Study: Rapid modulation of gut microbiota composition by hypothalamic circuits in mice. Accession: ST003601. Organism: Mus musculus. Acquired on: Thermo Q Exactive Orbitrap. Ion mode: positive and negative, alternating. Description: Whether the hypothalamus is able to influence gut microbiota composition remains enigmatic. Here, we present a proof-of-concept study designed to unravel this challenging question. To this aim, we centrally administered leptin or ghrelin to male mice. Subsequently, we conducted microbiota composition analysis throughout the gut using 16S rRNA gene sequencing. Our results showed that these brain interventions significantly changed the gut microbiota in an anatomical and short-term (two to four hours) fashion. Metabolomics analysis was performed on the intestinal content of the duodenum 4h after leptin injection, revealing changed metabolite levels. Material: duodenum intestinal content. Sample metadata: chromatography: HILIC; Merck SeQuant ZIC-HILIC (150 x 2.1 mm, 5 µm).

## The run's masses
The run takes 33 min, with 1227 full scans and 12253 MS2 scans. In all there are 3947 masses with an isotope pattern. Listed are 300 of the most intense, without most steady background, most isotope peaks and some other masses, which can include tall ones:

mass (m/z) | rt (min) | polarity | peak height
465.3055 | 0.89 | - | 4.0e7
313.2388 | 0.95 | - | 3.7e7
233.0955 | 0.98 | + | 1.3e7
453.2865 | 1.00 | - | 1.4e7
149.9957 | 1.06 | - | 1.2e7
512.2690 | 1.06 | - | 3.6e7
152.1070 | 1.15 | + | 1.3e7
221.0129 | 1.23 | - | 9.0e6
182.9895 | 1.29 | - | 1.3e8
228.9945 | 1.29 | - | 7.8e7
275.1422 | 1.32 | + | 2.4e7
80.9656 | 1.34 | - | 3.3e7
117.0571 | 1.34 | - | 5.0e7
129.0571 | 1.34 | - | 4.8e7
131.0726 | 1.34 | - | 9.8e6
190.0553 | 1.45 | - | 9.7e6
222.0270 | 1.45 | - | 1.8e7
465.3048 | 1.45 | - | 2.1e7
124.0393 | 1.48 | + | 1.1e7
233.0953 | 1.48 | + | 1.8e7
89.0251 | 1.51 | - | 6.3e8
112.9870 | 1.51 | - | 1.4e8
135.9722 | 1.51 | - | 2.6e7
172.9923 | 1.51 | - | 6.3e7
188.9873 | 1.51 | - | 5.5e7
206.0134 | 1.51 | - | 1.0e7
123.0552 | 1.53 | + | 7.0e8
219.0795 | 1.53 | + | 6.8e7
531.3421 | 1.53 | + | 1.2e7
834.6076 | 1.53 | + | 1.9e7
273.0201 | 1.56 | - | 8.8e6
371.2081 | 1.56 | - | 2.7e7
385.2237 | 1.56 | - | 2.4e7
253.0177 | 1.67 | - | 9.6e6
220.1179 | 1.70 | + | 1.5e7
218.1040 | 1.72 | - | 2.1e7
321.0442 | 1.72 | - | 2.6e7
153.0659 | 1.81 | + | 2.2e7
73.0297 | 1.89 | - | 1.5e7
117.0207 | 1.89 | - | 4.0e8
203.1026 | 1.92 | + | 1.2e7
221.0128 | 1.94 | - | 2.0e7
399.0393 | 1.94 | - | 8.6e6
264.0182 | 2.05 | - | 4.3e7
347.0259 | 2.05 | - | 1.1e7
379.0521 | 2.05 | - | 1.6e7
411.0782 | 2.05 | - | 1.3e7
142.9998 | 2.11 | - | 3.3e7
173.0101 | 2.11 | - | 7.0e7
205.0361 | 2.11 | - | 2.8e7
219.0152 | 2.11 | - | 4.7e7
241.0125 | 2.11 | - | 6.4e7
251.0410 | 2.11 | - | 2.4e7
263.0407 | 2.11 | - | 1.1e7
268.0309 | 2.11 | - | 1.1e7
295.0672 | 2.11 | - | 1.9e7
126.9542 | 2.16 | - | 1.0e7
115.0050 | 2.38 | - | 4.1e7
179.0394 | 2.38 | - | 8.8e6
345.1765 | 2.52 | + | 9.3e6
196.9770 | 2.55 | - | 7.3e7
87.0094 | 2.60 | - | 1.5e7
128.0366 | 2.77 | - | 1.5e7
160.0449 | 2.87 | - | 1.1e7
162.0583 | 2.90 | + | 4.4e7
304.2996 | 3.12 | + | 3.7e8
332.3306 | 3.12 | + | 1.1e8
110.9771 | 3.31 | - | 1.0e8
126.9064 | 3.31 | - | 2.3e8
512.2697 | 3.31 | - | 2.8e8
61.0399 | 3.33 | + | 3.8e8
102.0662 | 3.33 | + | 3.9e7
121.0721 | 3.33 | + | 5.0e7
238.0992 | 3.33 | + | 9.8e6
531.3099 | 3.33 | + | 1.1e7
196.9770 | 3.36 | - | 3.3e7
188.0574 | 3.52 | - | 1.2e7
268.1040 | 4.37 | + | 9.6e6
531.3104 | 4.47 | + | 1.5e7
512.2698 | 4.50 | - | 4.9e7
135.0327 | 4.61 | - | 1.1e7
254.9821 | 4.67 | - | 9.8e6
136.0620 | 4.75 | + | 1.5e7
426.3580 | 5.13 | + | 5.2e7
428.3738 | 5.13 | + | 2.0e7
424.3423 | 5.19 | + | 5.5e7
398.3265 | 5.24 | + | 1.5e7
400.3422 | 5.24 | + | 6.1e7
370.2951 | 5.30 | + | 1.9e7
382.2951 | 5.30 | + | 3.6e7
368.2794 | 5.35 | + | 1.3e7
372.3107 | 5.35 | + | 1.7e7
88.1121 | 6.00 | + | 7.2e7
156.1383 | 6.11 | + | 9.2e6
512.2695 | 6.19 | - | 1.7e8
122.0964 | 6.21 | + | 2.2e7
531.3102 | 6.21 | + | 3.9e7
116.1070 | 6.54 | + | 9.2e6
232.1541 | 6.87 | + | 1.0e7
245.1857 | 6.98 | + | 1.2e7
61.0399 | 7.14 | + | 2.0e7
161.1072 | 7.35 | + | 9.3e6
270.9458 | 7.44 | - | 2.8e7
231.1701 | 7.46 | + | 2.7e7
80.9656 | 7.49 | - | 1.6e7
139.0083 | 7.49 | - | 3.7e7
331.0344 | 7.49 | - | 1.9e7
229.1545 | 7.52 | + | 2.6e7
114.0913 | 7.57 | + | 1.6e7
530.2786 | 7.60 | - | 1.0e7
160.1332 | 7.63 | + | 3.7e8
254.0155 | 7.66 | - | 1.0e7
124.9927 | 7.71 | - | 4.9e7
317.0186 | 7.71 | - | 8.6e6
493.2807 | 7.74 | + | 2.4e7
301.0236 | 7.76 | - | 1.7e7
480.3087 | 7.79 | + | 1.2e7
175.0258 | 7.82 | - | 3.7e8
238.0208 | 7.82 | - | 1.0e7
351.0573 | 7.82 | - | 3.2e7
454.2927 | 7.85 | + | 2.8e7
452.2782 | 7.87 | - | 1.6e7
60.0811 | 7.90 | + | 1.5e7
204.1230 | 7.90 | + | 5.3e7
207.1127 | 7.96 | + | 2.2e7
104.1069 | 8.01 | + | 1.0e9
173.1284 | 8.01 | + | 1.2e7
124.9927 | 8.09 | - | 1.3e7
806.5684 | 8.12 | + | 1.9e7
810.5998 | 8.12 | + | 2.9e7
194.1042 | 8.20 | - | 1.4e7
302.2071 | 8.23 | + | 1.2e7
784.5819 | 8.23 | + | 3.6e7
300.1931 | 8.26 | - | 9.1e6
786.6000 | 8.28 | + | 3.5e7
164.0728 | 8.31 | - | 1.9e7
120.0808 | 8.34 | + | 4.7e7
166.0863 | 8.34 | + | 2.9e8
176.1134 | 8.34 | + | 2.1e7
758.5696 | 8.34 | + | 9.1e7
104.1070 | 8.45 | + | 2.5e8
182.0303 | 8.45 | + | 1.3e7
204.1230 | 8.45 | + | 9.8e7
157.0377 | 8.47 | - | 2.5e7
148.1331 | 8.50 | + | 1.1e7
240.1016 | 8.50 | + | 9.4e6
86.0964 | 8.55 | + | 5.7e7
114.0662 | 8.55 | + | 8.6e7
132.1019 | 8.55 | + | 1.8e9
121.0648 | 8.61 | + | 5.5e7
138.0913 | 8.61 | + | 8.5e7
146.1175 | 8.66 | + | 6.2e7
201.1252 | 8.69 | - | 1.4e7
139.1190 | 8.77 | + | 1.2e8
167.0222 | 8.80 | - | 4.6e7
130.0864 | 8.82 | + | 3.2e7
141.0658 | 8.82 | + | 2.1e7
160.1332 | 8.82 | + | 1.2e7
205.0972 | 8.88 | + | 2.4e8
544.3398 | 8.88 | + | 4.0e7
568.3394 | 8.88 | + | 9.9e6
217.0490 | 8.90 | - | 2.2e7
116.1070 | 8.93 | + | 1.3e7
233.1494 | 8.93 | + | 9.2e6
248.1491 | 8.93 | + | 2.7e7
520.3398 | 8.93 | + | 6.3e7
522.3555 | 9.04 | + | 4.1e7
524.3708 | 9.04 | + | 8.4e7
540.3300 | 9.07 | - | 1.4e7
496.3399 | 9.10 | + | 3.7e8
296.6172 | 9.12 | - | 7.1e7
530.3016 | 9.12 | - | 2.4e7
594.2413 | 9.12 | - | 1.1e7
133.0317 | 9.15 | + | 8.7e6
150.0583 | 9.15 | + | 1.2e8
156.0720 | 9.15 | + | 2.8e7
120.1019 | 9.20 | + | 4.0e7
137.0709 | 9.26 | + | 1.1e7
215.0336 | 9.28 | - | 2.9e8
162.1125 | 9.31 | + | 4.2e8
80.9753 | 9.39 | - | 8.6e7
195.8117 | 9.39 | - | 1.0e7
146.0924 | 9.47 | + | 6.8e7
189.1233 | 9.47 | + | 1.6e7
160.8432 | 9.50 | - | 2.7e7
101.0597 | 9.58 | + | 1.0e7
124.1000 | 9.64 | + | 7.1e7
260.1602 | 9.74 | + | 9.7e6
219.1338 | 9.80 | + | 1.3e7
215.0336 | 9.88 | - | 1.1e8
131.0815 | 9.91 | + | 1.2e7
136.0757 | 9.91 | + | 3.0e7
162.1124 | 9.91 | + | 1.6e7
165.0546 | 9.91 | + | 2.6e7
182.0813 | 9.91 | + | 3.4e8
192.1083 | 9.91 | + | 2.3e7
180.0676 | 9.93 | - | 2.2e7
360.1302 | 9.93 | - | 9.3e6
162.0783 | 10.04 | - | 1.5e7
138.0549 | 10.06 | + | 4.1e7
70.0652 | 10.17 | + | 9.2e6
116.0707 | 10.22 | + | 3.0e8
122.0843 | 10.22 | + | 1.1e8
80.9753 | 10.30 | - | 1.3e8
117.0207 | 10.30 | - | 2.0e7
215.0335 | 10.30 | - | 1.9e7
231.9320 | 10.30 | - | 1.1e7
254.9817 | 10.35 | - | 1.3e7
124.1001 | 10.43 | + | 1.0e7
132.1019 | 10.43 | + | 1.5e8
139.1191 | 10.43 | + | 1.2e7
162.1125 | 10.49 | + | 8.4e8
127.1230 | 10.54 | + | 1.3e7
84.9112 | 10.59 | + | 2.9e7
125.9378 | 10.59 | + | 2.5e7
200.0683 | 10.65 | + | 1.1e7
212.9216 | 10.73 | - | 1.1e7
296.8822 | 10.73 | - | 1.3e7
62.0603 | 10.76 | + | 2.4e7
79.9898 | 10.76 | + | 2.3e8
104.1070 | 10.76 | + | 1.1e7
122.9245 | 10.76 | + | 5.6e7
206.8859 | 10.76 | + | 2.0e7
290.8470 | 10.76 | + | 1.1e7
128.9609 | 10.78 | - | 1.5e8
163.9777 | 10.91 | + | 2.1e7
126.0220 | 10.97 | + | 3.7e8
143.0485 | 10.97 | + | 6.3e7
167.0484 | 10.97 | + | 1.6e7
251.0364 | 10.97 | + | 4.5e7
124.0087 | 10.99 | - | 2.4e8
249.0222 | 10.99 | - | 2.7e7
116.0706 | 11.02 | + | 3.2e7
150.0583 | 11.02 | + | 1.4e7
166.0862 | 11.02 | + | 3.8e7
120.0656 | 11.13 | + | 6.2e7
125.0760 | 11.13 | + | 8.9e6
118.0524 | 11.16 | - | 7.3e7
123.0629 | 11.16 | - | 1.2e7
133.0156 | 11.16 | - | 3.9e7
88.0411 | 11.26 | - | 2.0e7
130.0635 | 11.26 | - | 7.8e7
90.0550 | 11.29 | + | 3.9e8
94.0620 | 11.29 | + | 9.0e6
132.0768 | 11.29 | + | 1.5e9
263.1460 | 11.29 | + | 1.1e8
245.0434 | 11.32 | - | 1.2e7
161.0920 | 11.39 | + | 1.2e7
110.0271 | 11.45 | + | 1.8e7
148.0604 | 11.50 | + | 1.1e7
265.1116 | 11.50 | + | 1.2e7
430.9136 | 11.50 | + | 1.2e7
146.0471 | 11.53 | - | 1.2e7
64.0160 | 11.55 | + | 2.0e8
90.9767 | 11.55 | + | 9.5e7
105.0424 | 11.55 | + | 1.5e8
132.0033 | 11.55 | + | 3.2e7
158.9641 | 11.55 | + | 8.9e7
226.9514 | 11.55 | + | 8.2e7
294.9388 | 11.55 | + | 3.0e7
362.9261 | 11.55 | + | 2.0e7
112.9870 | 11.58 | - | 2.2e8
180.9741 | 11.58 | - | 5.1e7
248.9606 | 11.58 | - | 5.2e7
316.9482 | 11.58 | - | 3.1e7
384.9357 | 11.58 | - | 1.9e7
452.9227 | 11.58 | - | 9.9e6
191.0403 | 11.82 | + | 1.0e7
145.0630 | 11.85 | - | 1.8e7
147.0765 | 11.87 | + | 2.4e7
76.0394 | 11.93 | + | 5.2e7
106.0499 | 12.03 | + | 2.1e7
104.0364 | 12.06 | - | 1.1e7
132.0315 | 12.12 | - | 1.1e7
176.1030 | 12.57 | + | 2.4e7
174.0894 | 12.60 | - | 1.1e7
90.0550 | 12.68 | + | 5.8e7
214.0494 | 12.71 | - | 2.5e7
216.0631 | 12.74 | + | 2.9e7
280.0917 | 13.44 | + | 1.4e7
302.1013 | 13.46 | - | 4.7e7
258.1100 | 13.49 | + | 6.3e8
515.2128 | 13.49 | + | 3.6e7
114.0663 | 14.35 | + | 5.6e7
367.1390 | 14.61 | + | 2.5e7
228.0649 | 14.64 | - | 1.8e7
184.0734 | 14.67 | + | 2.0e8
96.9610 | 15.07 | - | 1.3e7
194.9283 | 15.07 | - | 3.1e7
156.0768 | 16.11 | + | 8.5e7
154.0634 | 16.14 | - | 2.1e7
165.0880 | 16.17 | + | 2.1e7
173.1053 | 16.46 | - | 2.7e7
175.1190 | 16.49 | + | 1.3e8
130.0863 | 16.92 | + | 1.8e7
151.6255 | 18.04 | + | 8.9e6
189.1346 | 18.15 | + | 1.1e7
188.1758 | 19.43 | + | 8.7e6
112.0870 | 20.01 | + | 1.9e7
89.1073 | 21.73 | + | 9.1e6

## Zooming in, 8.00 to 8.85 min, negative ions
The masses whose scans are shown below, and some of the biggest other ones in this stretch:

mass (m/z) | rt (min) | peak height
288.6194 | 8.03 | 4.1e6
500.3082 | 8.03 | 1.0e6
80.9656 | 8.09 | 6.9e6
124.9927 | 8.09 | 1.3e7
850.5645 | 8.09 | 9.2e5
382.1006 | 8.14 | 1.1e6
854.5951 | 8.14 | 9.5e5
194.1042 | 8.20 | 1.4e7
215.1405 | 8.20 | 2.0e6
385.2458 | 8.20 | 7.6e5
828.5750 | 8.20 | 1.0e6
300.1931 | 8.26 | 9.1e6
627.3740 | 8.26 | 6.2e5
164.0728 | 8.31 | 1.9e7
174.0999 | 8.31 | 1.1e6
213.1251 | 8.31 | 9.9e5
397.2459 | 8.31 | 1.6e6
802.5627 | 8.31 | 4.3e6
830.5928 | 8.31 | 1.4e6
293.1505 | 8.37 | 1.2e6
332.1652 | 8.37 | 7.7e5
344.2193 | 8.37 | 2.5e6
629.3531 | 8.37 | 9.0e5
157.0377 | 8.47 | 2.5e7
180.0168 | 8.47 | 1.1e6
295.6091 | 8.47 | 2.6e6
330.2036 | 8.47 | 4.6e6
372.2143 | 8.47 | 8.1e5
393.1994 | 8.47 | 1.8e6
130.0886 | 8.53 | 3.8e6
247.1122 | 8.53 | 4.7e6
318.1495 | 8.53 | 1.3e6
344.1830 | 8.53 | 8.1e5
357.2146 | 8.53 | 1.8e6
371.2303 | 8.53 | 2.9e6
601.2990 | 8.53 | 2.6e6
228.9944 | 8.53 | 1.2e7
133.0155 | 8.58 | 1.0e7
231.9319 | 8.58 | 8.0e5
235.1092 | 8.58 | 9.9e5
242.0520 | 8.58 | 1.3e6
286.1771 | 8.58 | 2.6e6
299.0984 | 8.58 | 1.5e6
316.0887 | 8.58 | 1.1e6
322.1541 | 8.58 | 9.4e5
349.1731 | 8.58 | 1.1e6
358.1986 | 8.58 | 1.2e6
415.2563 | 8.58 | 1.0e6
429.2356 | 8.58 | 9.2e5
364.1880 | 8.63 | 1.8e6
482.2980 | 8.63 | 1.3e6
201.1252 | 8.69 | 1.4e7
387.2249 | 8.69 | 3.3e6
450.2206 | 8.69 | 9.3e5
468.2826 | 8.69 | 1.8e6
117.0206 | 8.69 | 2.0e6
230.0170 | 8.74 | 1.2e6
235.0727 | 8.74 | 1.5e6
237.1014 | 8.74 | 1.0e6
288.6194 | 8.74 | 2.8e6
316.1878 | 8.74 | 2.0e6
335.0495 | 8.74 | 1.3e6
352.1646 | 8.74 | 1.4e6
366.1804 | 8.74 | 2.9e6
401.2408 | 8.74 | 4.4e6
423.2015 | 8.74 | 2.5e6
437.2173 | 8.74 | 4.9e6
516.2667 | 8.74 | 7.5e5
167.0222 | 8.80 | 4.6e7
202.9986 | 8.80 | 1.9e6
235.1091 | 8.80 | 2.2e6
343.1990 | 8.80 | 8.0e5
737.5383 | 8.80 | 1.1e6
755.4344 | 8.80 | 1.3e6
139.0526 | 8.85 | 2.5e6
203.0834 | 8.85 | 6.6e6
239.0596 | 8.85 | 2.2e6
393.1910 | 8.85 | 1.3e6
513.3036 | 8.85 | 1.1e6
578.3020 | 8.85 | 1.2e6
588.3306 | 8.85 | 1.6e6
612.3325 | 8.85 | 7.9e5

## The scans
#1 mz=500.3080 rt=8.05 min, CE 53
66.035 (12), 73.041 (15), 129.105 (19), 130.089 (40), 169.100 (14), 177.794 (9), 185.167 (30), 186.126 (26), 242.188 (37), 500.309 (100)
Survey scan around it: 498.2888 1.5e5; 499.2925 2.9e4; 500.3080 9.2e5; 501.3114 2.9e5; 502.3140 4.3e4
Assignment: By mass alone: 73.041 C2H5N2O-, 66.035 C4H4N-. No confident formula. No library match.

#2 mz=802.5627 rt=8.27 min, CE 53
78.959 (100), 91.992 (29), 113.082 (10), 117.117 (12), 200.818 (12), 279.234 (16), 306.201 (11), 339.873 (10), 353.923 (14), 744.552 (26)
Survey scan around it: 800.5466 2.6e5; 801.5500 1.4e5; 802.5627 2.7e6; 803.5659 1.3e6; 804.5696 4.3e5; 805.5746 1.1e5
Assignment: The ion is C43H81NO10P-. This scan alone may not settle the call.

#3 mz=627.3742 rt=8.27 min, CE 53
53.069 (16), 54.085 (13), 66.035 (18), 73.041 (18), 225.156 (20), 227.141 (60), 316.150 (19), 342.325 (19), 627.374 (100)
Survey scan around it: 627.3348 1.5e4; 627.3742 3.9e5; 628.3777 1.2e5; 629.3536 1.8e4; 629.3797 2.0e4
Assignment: By mass alone: 73.041 C2H5N2O-, 66.035 C4H4N-. No confident formula. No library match.

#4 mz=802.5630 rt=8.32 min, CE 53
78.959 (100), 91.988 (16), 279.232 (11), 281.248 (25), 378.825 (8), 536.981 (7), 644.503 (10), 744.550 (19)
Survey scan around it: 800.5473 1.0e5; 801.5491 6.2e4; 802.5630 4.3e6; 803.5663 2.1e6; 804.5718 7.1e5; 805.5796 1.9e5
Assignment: Likely formula C42H80NO8P ([M+HCOO]-, ion C43H81NO10P-). Likely class: Glycerophospholipids. This scan alone may not settle the call.
Annotated peaks: 78.959 O3P-; 281.248 C18H33O2-; 644.503 C36H71NO6P-

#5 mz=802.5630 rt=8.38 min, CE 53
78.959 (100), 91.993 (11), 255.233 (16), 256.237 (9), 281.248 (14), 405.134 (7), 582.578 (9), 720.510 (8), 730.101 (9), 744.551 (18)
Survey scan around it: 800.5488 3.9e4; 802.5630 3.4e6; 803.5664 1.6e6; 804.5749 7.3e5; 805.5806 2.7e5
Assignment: Likely formula C42H80NO8P ([M+HCOO]-, ion C43H81NO10P-). Likely class: Glycerophospholipids. This scan alone may not settle the call.
Annotated peaks: 78.959 O3P-; 255.233 C16H31O2-; 281.248 C18H33O2-

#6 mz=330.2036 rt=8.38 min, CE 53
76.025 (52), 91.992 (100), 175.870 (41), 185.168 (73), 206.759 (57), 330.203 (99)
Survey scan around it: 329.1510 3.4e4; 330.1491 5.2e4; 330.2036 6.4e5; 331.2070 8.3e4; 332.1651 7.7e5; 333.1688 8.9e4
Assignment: The ion is C15H28N3O5-. This scan alone may not settle the call.

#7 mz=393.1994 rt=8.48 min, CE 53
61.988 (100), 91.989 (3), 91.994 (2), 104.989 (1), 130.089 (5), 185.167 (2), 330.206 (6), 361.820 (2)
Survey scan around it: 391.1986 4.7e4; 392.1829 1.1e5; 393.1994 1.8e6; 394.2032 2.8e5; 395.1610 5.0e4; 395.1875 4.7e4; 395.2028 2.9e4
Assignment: Tentative formulas, best first: C15H29N4O8- 0.10. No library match.

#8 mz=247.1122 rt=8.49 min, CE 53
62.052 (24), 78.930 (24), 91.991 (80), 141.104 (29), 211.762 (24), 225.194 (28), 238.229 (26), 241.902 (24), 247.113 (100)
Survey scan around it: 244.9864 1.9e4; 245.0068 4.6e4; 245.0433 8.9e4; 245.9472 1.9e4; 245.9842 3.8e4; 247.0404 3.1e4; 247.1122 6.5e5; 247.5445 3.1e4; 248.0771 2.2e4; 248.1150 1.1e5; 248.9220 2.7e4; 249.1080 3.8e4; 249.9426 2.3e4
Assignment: The ion is C10H19N2O3S-. This scan alone may not settle the call.

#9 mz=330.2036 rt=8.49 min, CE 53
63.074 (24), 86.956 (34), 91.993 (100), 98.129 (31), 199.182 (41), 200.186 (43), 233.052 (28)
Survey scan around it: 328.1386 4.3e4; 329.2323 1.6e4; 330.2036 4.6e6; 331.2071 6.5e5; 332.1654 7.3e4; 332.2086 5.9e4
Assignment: The ion is C15H28N3O5-. This scan alone may not settle the call. Some main peaks are unassigned, so the spectrum may be mixed.

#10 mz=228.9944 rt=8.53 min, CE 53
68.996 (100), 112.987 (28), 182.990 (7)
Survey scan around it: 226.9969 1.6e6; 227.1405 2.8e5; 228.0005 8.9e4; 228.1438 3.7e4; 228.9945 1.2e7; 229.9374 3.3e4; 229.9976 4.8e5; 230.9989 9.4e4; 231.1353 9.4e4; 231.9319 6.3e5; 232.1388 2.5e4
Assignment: Best ion formula, uncertain: C4H3F6O4-.
Annotated peaks: 68.996 CF3-; 182.990 C3HF6O2-

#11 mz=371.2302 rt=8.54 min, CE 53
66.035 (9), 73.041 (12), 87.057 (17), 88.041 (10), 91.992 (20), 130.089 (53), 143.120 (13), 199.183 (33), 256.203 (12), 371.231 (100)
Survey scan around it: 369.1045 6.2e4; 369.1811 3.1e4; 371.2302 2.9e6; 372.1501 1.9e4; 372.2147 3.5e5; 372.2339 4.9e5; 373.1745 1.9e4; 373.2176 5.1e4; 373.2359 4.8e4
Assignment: Likely formula C17H32N4O5 ([M-H]-, ion C17H31N4O5-). Likely class: Polypeptides.
Annotated peaks: 66.035 C4H4N-; 73.041 C2H5N2O-; 87.057 C3H7N2O-; 88.041 C3H6NO2-; 199.183 C11H23N2O-; 256.203 C13H26N3O2-; 371.231 C17H31N4O5- precursor

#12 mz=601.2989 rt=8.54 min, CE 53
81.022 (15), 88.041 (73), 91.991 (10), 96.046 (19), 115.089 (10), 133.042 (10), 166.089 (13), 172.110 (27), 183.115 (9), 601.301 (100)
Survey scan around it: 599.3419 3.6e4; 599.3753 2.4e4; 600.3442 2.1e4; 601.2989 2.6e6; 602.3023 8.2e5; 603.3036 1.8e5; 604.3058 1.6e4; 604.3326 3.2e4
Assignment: No confident formula. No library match.

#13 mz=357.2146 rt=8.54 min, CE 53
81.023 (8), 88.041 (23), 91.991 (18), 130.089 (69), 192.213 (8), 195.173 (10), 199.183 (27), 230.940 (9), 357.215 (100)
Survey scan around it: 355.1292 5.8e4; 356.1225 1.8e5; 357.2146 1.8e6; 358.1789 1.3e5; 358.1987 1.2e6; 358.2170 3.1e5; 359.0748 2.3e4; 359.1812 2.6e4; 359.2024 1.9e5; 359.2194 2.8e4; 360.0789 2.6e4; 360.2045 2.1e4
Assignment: Likely formula C16H30N4O5 ([M-H]-, ion C16H29N4O5-).

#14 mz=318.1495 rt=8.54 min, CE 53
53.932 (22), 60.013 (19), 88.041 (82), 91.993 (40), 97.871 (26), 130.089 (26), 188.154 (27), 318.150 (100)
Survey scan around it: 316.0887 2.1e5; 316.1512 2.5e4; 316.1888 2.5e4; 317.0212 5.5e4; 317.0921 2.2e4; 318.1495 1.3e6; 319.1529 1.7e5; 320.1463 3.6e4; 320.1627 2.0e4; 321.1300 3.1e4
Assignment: By mass alone: 88.041 C3H6NO2-. Tentative formulas, best first: C13H24N3O4S- 0.20. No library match.

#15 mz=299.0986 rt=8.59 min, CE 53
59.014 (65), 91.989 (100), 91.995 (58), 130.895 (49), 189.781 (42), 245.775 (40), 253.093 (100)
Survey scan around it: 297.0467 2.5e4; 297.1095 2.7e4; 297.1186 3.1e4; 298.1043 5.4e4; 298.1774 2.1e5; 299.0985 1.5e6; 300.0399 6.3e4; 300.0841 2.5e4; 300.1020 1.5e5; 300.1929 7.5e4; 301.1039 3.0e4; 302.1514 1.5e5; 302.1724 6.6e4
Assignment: The ion is C10H19O10-.

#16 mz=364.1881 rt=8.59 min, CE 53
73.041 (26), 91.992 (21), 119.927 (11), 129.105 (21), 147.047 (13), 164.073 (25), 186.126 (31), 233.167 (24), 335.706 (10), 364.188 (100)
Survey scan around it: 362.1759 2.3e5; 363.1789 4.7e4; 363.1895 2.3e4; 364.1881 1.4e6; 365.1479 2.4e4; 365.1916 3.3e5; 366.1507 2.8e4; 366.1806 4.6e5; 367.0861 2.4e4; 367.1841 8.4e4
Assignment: By mass alone: 73.041 C2H5N2O-. No confident formula. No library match.

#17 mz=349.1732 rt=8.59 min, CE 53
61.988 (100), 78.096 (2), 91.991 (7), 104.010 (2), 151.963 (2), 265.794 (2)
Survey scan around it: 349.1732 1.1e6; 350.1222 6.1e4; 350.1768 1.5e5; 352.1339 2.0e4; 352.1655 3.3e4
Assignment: Tentative formulas, best first: C13H25N4O7- 0.08. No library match.

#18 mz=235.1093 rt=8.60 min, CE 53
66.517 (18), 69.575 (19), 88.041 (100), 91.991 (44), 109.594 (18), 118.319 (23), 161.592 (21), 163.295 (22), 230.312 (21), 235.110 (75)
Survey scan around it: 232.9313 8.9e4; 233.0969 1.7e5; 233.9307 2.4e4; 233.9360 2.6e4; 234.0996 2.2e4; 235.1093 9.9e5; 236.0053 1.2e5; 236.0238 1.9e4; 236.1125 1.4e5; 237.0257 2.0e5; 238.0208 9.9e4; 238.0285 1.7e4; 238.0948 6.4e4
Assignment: Best ion formula, uncertain: C12H15N2O3-. This scan alone may not settle the call.

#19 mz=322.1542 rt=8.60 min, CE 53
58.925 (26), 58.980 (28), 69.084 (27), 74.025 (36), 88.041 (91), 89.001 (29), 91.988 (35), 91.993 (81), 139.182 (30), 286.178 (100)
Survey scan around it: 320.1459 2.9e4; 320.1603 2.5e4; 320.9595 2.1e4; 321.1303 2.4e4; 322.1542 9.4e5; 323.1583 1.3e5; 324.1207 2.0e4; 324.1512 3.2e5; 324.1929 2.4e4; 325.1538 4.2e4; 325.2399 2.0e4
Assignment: Best ion formula, uncertain: C13H25ClN3O4-. Another ion of the same compound would help confirm this.

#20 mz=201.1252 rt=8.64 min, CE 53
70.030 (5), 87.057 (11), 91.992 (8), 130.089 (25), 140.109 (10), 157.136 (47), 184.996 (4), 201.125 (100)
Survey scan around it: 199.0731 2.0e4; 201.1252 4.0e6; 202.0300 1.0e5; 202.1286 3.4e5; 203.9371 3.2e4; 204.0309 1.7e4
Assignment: Best ion formula, uncertain: C9H17N2O3-. This scan alone may not settle the call.

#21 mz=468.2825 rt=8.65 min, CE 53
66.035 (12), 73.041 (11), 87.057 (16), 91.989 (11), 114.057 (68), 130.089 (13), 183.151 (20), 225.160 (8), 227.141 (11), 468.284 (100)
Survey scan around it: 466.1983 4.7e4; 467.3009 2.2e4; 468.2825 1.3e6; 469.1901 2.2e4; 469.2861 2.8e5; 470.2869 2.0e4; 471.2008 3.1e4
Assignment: By mass alone: 73.041 C2H5N2O-, 66.035 C4H4N-. No confident formula. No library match.

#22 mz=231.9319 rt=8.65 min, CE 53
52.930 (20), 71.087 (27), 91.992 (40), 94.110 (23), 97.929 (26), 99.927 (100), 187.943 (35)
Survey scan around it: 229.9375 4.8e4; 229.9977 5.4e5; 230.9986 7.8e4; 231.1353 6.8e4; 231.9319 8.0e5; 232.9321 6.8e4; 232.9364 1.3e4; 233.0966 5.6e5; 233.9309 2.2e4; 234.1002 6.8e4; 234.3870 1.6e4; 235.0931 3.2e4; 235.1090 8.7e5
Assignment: Reads as inorganic or metal-containing ion.

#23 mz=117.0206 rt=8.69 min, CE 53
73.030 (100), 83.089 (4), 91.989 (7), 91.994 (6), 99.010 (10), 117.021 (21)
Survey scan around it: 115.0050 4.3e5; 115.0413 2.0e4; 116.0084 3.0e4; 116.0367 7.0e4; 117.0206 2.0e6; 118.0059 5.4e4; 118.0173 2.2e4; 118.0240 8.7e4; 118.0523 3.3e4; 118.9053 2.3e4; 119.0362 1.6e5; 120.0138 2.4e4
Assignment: Best ion formula, uncertain: C5HN4-. Another ion of the same compound would help confirm this.

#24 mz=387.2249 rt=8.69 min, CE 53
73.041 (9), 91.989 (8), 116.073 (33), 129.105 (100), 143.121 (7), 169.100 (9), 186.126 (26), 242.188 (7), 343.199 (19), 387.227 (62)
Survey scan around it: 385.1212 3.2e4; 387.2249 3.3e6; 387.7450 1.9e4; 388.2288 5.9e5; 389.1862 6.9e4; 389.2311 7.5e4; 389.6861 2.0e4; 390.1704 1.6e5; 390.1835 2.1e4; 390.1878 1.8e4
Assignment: Likely formula C17H32N4O6 ([M-H]-, ion C17H31N4O6-).

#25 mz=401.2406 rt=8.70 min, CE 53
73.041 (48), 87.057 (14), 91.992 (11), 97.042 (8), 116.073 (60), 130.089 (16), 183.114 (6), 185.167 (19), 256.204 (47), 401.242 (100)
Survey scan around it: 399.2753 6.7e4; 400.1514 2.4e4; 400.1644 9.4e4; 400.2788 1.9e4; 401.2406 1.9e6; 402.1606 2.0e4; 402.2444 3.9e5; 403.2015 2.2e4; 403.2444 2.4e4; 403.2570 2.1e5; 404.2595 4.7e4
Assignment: Likely formula C18H34N4O6 ([M-H]-, ion C18H33N4O6-).
Annotated peaks: 73.041 C2H5N2O-; 87.057 C3H7N2O-; 97.042 C4H5N2O-; 183.114 C9H15N2O2-; 256.204 C13H26N3O2-; 401.242 C18H33N4O6- precursor
Ranked candidates for C18H34N4O6 [M-H]-: CCC(C)C(NC(=O)C(C)NC(=O)C(N)C(C)O)C(=O)NC(C(=O)O)C(C)C (in silico) (0.09); CC(C)CC(NC(=O)C(C)NC(=O)C(N)C(C)O)C(=O)NC(C(=O)O)C(C)C (in silico) (0.05); not listed (0.86)

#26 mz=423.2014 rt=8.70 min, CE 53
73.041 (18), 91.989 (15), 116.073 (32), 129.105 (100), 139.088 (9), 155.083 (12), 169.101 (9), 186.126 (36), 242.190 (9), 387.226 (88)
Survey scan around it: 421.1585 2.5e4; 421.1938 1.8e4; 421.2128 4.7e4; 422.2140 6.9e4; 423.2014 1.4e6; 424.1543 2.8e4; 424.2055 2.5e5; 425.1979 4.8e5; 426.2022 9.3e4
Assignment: Likely formula C17H32N4O6 ([M+Cl]-, ion C17H32ClN4O6-).
Annotated peaks: 73.041 C2H5N2O-; 139.088 C7H11N2O-; 155.083 C7H11N2O2-; 186.126 C8H16N3O2-; 387.226 C17H31N4O6-

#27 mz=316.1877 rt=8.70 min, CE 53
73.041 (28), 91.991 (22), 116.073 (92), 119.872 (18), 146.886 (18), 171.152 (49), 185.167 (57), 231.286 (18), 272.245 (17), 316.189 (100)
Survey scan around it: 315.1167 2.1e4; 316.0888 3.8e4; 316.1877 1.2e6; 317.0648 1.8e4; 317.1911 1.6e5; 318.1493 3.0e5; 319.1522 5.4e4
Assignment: Likely formula C14H27N3O5 ([M-H]-, ion C14H26N3O5-).

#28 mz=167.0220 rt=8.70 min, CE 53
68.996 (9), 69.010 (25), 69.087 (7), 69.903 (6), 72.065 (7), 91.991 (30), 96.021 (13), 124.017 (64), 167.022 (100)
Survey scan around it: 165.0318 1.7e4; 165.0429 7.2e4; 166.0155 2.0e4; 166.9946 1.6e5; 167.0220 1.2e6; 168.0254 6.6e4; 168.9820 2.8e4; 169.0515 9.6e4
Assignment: Mass differences fit HNCO to 124.017, C2H5NO2 to 91.991. By mass alone: 69.010 C2HN2O-. No confident formula. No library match.

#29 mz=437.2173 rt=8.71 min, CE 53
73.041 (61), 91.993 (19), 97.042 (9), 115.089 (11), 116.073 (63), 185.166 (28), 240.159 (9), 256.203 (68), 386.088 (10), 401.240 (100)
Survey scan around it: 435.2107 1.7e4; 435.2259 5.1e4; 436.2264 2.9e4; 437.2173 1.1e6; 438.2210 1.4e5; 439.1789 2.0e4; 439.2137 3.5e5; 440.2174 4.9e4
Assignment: Elutes with scan 25, and together they fit one molecule, C18H34N4O6, as [M-H]- there and [M+Cl]- here. So this ion is probably C18H34ClN4O6-.
Annotated peaks: 73.041 C2H5N2O-; 185.166 C10H21N2O-; 256.203 C13H26N3O2-; 401.240 C18H33N4O6-
Ranked candidates for C18H34N4O6 [M+Cl]-: CCC(C)C(NC(=O)C(C)NC(=O)C(N)C(C)O)C(=O)NC(C(=O)O)C(C)C (in silico) (0.07); CC(C)CC(NC(=O)C(C)NC(=O)C(N)C(C)O)C(=O)NC(C(=O)O)C(C)C (in silico) (0.06); not listed (0.87)

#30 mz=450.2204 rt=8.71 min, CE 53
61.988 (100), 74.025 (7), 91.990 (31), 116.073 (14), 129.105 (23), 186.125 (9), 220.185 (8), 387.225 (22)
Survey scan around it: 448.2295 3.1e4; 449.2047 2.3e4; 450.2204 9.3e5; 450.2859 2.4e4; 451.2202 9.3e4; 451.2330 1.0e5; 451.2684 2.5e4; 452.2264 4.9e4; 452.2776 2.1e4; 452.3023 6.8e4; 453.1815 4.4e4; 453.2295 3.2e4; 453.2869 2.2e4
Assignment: Elutes with scan 24, and together they fit one molecule, C17H32N4O6, as [M-H]- there and [M+NO3]- here. From this scan alone: By mass alone: 74.025 C2H4NO2-. Tentative formulas, best first: C19H37N3O5PS- 0.26. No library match.

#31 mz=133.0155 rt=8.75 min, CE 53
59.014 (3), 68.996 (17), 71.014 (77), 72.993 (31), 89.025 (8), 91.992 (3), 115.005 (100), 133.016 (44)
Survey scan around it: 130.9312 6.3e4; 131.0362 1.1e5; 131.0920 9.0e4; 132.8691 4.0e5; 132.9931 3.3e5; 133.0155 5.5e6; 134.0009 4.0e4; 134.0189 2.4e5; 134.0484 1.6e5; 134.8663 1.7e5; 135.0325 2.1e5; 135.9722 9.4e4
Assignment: Best ion formula, uncertain: C5HN4O-. This scan alone may not settle the call.

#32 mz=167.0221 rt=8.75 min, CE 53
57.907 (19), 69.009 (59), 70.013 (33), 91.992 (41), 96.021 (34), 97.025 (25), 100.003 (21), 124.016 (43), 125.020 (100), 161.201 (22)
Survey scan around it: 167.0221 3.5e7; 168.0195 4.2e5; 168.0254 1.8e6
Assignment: Best ion formula, uncertain: C5H3N4O3-. Some main peaks are unassigned, so the spectrum may be mixed.

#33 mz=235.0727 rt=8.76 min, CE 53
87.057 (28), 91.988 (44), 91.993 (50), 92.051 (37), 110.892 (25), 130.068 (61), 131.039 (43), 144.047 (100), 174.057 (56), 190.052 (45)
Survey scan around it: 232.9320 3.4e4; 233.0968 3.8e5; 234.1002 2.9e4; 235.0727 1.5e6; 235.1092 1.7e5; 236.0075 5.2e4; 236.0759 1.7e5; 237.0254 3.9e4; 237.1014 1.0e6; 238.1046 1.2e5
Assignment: Best ion formula, uncertain: C11H11N2O4-. Some main peaks are unassigned, so the spectrum may be mixed.

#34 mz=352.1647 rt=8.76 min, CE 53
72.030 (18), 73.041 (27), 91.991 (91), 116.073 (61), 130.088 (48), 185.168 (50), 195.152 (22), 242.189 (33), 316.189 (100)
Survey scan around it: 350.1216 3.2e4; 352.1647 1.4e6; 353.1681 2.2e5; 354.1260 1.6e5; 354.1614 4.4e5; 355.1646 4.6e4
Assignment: Appears at about the same time as scan 27, and together they fit one molecule, C14H27N3O5, as [M-H]- there and [M+Cl]- here. The ion is then C14H27ClN3O5-.
Annotated peaks: 73.041 C2H5N2O-; 91.991 C2H3ClNO-; 130.088 C6H12NO2-; 316.189 C14H26N3O5-
Ranked candidates for C14H27N3O5 [M+Cl]-: Ser-Leu-Val, CC(C)CC(NC(=O)C(N)CO)C(=O)NC(C(=O)O)C(C)C (0.07); Ser-Ile-Val, CCC(C)C(NC(=O)C(N)CO)C(=O)NC(C(=O)O)C(C)C (0.06); not listed (0.87)

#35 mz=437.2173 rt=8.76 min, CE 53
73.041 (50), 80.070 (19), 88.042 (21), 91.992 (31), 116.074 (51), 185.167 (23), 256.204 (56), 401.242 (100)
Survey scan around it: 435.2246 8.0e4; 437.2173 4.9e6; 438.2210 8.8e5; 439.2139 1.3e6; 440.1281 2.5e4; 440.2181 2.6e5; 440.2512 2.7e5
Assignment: Comes out with scan 25, and the two masses fit one molecule, C18H34N4O6, as [M-H]- there and [M+Cl]- here. That would make the ion C18H34ClN4O6-.
Annotated peaks: 73.041 C2H5N2O-; 185.167 C10H21N2O-; 256.204 C13H26N3O2-; 401.242 C18H33N4O6-
Ranked candidates for C18H34N4O6 [M+Cl]-: CCC(C)C(NC(=O)C(C)NC(=O)C(N)C(C)O)C(=O)NC(C(=O)O)C(C)C (in silico) (0.07); CC(C)CC(NC(=O)C(C)NC(=O)C(N)C(C)O)C(=O)NC(C(=O)O)C(C)C (in silico) (0.06); not listed (0.87)

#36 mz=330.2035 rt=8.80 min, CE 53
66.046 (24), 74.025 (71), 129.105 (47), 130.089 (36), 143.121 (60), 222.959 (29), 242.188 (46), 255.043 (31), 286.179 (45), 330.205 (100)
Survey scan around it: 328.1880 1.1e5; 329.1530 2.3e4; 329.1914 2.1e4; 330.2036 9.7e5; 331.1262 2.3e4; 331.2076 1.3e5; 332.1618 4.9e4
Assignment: Likely formula C15H29N3O5 ([M-H]-, ion C15H28N3O5-).

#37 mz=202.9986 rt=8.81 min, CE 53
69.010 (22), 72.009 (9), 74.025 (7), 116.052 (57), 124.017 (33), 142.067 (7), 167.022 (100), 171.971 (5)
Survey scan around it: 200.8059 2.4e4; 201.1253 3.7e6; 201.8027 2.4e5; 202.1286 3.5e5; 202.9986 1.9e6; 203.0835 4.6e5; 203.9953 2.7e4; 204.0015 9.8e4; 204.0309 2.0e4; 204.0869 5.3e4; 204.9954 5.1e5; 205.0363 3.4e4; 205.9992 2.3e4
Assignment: Mass differences fit HCl to 167.022. By mass alone: 74.025 C2H4NO2-, 72.009 C2H2NO2-, 69.010 C2HN2O-. No confident formula. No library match.

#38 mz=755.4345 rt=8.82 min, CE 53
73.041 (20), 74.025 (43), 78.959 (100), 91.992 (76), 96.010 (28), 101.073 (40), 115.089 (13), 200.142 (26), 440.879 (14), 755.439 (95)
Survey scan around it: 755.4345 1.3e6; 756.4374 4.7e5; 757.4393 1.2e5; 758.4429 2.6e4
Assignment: C39H58F2N8O3P- fits the precursor's mass; [M-H]- of C39H59F2N8O3P. Structure not assigned.
Annotated peaks: 78.959 O3P-; 755.439 C39H58F2N8O3P- precursor

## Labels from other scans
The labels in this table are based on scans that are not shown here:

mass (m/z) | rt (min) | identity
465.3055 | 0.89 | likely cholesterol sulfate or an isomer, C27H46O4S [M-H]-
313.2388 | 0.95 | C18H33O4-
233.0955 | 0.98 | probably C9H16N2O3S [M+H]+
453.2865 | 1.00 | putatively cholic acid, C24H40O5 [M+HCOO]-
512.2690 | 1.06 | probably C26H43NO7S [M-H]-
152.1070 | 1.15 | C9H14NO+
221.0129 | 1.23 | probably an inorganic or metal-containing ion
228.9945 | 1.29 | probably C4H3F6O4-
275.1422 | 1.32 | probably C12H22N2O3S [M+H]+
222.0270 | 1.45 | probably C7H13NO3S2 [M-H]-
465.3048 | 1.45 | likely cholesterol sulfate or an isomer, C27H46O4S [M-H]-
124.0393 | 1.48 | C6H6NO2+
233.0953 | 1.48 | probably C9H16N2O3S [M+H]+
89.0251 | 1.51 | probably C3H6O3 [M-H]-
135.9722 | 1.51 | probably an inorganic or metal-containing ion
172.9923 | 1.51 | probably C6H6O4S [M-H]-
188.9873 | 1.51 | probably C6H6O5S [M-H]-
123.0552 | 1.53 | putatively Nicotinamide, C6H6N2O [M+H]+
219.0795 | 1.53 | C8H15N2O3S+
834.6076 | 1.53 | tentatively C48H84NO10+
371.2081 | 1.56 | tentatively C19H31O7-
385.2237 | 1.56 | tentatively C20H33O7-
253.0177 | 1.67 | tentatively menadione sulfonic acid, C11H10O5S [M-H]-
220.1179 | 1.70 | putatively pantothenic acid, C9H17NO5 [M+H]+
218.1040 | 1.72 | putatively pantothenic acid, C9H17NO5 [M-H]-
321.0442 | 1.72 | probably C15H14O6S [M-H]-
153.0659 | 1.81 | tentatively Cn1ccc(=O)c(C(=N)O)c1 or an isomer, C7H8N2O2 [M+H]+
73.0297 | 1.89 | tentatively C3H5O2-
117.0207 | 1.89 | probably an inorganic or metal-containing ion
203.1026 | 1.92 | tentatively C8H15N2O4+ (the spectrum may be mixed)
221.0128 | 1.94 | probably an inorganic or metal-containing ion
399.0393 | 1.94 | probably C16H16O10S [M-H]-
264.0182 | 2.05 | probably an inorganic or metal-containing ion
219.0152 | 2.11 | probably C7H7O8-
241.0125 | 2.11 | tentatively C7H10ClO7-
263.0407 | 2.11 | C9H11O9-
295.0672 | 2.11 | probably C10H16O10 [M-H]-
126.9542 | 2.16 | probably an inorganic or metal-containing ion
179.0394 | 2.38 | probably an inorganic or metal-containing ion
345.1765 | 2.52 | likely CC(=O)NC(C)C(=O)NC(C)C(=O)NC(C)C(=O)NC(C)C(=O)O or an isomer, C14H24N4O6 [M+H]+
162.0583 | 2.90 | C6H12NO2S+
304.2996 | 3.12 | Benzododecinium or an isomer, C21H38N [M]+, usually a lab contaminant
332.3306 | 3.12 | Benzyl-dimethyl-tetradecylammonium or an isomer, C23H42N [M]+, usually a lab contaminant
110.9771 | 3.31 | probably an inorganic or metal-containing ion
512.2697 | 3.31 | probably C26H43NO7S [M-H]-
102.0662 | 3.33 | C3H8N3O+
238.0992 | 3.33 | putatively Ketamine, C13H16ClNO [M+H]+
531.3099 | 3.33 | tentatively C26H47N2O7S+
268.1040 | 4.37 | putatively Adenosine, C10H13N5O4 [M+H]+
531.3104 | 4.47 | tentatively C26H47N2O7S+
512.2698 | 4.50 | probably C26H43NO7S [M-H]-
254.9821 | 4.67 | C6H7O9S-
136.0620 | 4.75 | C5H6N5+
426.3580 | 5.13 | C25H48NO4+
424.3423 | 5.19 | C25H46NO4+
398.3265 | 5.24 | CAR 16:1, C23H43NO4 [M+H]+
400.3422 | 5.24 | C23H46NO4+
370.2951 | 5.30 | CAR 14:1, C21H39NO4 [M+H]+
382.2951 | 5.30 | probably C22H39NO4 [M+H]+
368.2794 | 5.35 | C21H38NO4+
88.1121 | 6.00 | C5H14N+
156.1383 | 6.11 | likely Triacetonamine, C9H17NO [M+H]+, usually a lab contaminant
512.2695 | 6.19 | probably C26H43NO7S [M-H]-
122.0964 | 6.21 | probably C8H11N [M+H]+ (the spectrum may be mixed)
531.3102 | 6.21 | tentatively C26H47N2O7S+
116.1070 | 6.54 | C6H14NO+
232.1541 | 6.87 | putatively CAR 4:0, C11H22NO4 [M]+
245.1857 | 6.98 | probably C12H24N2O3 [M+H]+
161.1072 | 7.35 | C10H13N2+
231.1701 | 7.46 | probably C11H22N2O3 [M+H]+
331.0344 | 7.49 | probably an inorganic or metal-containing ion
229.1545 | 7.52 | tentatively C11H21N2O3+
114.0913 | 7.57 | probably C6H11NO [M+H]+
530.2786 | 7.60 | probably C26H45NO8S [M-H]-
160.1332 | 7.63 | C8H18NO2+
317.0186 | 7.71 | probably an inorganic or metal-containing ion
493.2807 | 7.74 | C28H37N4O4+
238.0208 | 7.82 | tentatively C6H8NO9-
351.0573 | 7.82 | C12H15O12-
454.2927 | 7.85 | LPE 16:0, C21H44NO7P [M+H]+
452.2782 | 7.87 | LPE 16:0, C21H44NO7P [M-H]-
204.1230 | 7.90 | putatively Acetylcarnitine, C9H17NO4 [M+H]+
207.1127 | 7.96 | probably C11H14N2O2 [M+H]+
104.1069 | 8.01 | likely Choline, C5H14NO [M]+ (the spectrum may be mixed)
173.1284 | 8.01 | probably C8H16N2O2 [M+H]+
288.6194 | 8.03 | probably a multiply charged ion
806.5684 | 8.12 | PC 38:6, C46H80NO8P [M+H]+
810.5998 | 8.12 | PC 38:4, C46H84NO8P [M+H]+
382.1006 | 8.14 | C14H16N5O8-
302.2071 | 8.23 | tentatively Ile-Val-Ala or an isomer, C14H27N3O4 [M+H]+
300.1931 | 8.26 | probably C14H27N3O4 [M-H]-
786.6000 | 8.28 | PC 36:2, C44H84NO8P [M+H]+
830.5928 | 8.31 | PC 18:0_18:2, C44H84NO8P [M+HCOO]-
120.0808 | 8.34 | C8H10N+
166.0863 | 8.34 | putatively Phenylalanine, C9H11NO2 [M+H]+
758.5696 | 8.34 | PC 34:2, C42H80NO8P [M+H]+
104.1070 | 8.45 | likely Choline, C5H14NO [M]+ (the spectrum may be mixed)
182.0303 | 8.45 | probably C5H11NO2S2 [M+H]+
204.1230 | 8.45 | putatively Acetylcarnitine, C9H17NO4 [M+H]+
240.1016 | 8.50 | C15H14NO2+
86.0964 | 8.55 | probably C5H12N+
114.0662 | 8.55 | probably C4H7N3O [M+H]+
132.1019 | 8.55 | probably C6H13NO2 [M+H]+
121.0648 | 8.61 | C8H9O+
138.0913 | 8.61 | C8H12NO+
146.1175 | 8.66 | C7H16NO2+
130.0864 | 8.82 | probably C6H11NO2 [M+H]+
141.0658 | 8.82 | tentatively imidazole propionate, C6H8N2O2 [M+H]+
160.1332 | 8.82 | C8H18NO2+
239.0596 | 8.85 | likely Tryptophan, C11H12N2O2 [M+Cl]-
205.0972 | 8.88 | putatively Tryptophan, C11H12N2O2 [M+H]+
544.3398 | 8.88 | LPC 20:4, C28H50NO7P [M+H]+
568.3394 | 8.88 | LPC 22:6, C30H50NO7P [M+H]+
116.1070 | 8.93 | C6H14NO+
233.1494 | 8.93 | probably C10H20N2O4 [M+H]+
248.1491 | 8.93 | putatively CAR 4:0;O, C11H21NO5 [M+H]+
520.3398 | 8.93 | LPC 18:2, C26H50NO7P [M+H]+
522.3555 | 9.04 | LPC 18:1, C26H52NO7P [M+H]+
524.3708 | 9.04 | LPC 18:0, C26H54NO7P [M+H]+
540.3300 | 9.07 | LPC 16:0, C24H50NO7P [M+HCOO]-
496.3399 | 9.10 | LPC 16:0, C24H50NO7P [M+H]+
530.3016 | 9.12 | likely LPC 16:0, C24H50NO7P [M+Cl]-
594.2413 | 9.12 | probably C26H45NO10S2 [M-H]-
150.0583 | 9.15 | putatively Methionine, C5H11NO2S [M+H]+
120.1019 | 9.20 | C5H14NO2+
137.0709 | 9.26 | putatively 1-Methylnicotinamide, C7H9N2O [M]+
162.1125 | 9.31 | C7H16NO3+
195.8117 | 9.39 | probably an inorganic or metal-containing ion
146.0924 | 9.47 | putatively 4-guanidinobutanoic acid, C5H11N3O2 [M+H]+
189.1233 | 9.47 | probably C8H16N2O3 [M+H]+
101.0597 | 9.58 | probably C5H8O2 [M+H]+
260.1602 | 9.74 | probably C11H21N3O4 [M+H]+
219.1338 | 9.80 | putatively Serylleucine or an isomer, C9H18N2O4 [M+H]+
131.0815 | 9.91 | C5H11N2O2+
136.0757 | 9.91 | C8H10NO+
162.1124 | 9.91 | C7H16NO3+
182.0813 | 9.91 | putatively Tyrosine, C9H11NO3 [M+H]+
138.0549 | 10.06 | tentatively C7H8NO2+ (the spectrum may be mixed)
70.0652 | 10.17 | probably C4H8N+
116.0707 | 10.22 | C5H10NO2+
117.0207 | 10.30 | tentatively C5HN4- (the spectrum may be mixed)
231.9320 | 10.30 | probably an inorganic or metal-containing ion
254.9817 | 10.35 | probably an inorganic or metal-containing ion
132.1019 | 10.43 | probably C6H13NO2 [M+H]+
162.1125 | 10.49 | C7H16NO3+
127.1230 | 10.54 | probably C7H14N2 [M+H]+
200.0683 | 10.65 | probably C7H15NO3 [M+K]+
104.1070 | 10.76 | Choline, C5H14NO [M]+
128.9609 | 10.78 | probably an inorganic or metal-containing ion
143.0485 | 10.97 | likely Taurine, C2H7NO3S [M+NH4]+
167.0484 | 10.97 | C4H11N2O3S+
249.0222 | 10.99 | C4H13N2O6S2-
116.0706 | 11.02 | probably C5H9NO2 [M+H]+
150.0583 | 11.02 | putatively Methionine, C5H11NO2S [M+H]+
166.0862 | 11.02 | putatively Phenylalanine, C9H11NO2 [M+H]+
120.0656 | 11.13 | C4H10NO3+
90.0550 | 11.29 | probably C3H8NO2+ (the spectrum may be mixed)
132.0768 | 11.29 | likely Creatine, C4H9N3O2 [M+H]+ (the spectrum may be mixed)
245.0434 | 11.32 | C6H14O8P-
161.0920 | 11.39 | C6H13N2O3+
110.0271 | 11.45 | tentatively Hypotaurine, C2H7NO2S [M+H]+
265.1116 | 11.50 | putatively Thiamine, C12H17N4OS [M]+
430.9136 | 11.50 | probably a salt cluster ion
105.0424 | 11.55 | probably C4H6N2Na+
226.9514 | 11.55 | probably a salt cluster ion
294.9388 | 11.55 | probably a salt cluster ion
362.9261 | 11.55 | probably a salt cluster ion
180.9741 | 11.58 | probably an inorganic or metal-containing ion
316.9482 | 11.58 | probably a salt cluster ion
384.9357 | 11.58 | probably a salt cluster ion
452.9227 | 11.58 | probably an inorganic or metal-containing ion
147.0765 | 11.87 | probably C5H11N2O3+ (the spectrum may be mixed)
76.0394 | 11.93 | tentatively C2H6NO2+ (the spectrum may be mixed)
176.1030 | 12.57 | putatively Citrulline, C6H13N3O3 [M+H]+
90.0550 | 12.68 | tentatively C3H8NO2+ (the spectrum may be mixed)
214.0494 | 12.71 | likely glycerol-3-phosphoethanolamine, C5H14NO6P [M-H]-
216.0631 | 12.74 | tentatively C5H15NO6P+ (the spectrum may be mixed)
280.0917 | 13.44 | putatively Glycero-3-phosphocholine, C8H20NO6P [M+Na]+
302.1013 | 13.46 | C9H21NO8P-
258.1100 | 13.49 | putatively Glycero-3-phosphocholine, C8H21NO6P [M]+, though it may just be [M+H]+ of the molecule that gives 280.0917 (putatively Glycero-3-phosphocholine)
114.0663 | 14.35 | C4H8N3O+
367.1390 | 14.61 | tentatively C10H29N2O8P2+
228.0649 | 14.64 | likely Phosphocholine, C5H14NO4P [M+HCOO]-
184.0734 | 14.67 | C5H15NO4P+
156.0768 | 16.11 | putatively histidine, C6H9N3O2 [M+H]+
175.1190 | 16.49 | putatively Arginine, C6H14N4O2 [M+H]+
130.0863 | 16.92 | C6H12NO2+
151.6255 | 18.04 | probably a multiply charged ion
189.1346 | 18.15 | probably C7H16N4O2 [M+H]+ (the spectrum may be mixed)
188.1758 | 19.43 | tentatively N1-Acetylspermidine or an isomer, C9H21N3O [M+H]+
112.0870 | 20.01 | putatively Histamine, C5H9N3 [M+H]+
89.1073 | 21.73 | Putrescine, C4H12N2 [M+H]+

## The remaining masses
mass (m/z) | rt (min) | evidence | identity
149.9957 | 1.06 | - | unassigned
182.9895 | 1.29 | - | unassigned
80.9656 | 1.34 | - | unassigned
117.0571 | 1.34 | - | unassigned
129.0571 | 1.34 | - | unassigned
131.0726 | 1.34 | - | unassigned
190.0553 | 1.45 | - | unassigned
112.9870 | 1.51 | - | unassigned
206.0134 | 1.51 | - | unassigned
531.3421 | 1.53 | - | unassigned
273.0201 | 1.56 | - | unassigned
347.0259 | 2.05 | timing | probably [2M-H]- of the molecule that gives 219.0152 (C6H6O6)
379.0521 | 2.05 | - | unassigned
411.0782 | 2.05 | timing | probably [2M-H]- of the molecule that gives 241.0125 (tentatively C7H10O7)
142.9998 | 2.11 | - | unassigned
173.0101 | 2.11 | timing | probably [M-H]- of the molecule that gives 219.0152 (C6H6O6)
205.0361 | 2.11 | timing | probably [M-H]- of the molecule that gives 241.0125 (tentatively C7H10O7)
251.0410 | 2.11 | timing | probably [M+HCOO]- of the molecule that gives 241.0125 (tentatively C7H10O7)
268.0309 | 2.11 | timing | probably [M+NO3]- of the molecule that gives 241.0125 (tentatively C7H10O7)
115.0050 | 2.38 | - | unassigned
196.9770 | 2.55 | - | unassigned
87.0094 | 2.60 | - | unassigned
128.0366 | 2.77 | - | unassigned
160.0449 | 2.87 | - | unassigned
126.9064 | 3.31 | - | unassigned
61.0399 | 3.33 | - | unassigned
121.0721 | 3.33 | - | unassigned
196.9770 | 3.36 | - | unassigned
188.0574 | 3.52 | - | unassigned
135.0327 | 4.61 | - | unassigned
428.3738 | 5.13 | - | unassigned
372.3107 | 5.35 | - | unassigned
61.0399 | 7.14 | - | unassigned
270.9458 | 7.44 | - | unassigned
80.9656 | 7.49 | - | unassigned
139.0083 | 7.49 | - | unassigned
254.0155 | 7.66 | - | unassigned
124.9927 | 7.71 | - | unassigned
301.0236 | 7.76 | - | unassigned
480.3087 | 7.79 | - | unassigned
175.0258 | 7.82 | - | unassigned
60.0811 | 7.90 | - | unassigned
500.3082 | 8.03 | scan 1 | unassigned
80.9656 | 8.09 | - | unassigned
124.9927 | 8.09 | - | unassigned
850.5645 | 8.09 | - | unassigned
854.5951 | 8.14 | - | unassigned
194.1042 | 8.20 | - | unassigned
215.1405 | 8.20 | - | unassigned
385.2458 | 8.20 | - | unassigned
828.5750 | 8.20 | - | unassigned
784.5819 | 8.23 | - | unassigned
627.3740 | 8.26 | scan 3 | unassigned
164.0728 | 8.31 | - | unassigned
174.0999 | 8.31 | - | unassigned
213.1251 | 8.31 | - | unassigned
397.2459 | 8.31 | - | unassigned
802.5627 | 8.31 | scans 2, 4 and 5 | probably C42H80NO8P [M+HCOO]-
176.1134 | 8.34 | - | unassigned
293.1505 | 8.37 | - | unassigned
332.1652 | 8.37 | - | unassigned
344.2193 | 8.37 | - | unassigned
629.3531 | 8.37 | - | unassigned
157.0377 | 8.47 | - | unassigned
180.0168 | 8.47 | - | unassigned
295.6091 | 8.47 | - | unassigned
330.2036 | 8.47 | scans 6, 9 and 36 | probably C15H29N3O5 [M-H]-
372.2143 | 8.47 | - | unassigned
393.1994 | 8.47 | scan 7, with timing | probably [M+NO3]- of the molecule that gives 330.2036 (C15H29N3O5)
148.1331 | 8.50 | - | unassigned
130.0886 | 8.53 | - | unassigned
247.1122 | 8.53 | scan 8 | probably C10H19N2O3S-
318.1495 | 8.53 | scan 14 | unassigned
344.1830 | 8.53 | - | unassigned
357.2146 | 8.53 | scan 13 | probably C16H30N4O5 [M-H]-
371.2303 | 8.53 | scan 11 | probably C17H32N4O5 [M-H]-
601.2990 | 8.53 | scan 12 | unassigned
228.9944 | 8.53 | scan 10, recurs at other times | tentatively C4H3F6O4- (perhaps background, or a peak's tail)
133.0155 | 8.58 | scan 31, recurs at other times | tentatively C5HN4O- (perhaps background, or a peak's tail)
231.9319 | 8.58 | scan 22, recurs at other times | probably an inorganic or metal-containing ion (perhaps background, or a peak's tail)
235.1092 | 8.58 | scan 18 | tentatively C12H15N2O3-
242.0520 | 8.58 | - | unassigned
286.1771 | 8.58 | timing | probably [M-H]- of the molecule that gives 322.1541 (tentatively C13H25N3O4)
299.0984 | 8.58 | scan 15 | probably C10H19O10-
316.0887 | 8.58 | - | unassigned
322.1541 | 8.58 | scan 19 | tentatively C13H25ClN3O4-, which with 286.1771 and 349.1731 fits [M+Cl]- of C13H25N3O4
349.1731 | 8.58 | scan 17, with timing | probably [M+NO3]- of the molecule that gives 322.1541 (tentatively C13H25N3O4)
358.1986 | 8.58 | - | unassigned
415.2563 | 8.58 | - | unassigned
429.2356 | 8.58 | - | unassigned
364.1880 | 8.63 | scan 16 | unassigned
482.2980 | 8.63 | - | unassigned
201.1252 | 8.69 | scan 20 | tentatively C9H17N2O3-
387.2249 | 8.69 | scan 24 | probably C17H32N4O6 [M-H]-
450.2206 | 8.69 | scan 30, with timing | probably [M+NO3]- of the molecule that gives 387.2249 (C17H32N4O6)
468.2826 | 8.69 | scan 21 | unassigned
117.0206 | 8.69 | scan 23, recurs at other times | tentatively C5HN4- (perhaps background, or a peak's tail)
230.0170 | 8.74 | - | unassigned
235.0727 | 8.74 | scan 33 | tentatively C11H11N2O4- (the spectrum may be mixed)
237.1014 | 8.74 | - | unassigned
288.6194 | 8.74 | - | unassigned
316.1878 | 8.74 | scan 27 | probably C14H27N3O5 [M-H]-
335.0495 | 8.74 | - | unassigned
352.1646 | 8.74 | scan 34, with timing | probably [M+Cl]- of the molecule that gives 316.1878 (C14H27N3O5)
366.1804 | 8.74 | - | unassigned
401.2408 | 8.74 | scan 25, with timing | probably [M-H]- of the molecule that gives 437.2173 (C18H34N4O6)
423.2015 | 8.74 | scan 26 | probably C17H32N4O6 [M+Cl]-
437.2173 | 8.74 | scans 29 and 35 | probably C18H34N4O6 [M+Cl]-
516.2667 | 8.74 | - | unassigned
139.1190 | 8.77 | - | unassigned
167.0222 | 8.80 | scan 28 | unassigned
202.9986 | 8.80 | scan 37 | unassigned
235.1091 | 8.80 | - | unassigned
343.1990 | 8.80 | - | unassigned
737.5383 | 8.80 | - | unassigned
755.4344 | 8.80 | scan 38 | probably C39H59F2N8O3P [M-H]-
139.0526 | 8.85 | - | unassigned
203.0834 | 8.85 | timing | probably [M-H]- of the molecule that gives 239.0596 (likely Tryptophan)
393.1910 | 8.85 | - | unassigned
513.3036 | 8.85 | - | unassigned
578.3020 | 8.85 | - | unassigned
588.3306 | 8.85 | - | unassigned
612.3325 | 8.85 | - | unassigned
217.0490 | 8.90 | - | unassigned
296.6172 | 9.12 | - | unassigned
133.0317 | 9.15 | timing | probably [M+H-NH3]+ of the molecule that gives 150.0583 (putatively Methionine)
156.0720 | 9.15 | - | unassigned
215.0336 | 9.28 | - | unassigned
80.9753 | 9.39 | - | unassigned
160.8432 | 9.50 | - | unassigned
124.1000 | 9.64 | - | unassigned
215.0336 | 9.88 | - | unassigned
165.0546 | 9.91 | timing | probably [M+H-NH3]+ of the molecule that gives 182.0813 (putatively Tyrosine)
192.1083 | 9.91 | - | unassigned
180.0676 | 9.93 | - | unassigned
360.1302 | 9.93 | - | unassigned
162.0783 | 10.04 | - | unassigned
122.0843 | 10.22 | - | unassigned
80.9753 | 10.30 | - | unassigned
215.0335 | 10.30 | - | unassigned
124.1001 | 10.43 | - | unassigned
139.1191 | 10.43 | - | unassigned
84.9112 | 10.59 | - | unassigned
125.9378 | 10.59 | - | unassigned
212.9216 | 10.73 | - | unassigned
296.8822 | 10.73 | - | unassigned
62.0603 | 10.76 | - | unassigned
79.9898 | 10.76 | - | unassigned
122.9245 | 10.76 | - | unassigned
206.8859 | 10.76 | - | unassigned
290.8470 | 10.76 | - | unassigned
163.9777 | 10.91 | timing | probably [M+K]+ of the molecule that gives 143.0485 (likely Taurine)
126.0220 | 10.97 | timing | probably [M+H]+ of the molecule that gives 143.0485 (likely Taurine)
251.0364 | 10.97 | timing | probably [2M+H]+ of the molecule that gives 143.0485 (likely Taurine)
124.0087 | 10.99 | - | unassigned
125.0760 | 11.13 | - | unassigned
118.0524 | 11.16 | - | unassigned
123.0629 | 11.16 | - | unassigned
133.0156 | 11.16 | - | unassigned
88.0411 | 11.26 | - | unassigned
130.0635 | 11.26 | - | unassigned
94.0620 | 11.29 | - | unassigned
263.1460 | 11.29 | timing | probably [2M+H]+ of the molecule that gives 132.0768 (likely Creatine)
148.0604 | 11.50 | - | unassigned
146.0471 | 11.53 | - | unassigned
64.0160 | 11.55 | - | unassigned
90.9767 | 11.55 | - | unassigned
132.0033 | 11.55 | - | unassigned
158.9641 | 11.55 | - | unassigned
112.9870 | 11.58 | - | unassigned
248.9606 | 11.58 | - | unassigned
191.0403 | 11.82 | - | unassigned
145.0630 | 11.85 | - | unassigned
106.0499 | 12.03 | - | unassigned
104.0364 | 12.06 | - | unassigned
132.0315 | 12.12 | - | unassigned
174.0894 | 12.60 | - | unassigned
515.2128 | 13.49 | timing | probably [2M+H]+ of the molecule that gives 280.0917 (putatively Glycero-3-phosphocholine)
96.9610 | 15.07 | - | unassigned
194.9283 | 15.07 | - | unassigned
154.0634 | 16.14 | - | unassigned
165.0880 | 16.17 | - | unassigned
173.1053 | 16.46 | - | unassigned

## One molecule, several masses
- At 2.11 min, 5 masses probably come from one molecule, C7H10O7: 241.0125 [M+Cl]-, 205.0361 [M-H]-, 251.0410 [M+HCOO]-, 268.0309 [M+NO3]- and 411.0782 [2M-H]-.
- At 2.11 min, 3 masses probably come from one molecule, C6H6O6: 219.0152 [M+HCOO]-, 173.0101 [M-H]- and 347.0259 [2M-H]-.
- At 8.47 min, 2 masses probably come from one molecule, C15H29N3O5: 330.2036 [M-H]- and 393.1994 [M+NO3]-.
- At 8.58 min, 3 masses probably come from one molecule, C13H25N3O4: 322.1541 [M+Cl]-, 286.1771 [M-H]- and 349.1731 [M+NO3]-.
- At 8.69 min, 2 masses probably come from one molecule, C17H32N4O6: 387.2249 [M-H]- and 450.2206 [M+NO3]-.
- At 8.74 min, 2 masses probably come from one molecule, C18H34N4O6: 437.2173 [M+Cl]- and 401.2408 [M-H]-.
- At 8.74 min, 2 masses probably come from one molecule, C14H27N3O5: 316.1878 [M-H]- and 352.1646 [M+Cl]-.
- At 8.85 min, 2 masses probably come from one molecule, likely Tryptophan (C11H12N2O2): 239.0596 [M+Cl]- and 203.0834 [M-H]-.
- At 9.15 min, 2 masses probably come from one molecule, putatively Methionine (C5H11NO2S): 150.0583 [M+H]+ and 133.0317 [M+H-NH3]+.
- At 9.91 min, 2 masses probably come from one molecule, putatively Tyrosine (C9H11NO3): 182.0813 [M+H]+ and 165.0546 [M+H-NH3]+.
- At 10.97 min, 4 masses probably come from one molecule, likely Taurine (C2H7NO3S): 143.0485 [M+NH4]+, 126.0220 [M+H]+, 163.9777 [M+K]+ and 251.0364 [2M+H]+.
- At 11.29 min, 2 masses probably come from one molecule, likely Creatine (C4H9N3O2): 132.0768 [M+H]+ and 263.1460 [2M+H]+.
- At 13.44 min, 2 masses probably come from one molecule, putatively Glycero-3-phosphocholine (C8H20NO6P): 280.0917 [M+Na]+ and 515.2128 [2M+H]+.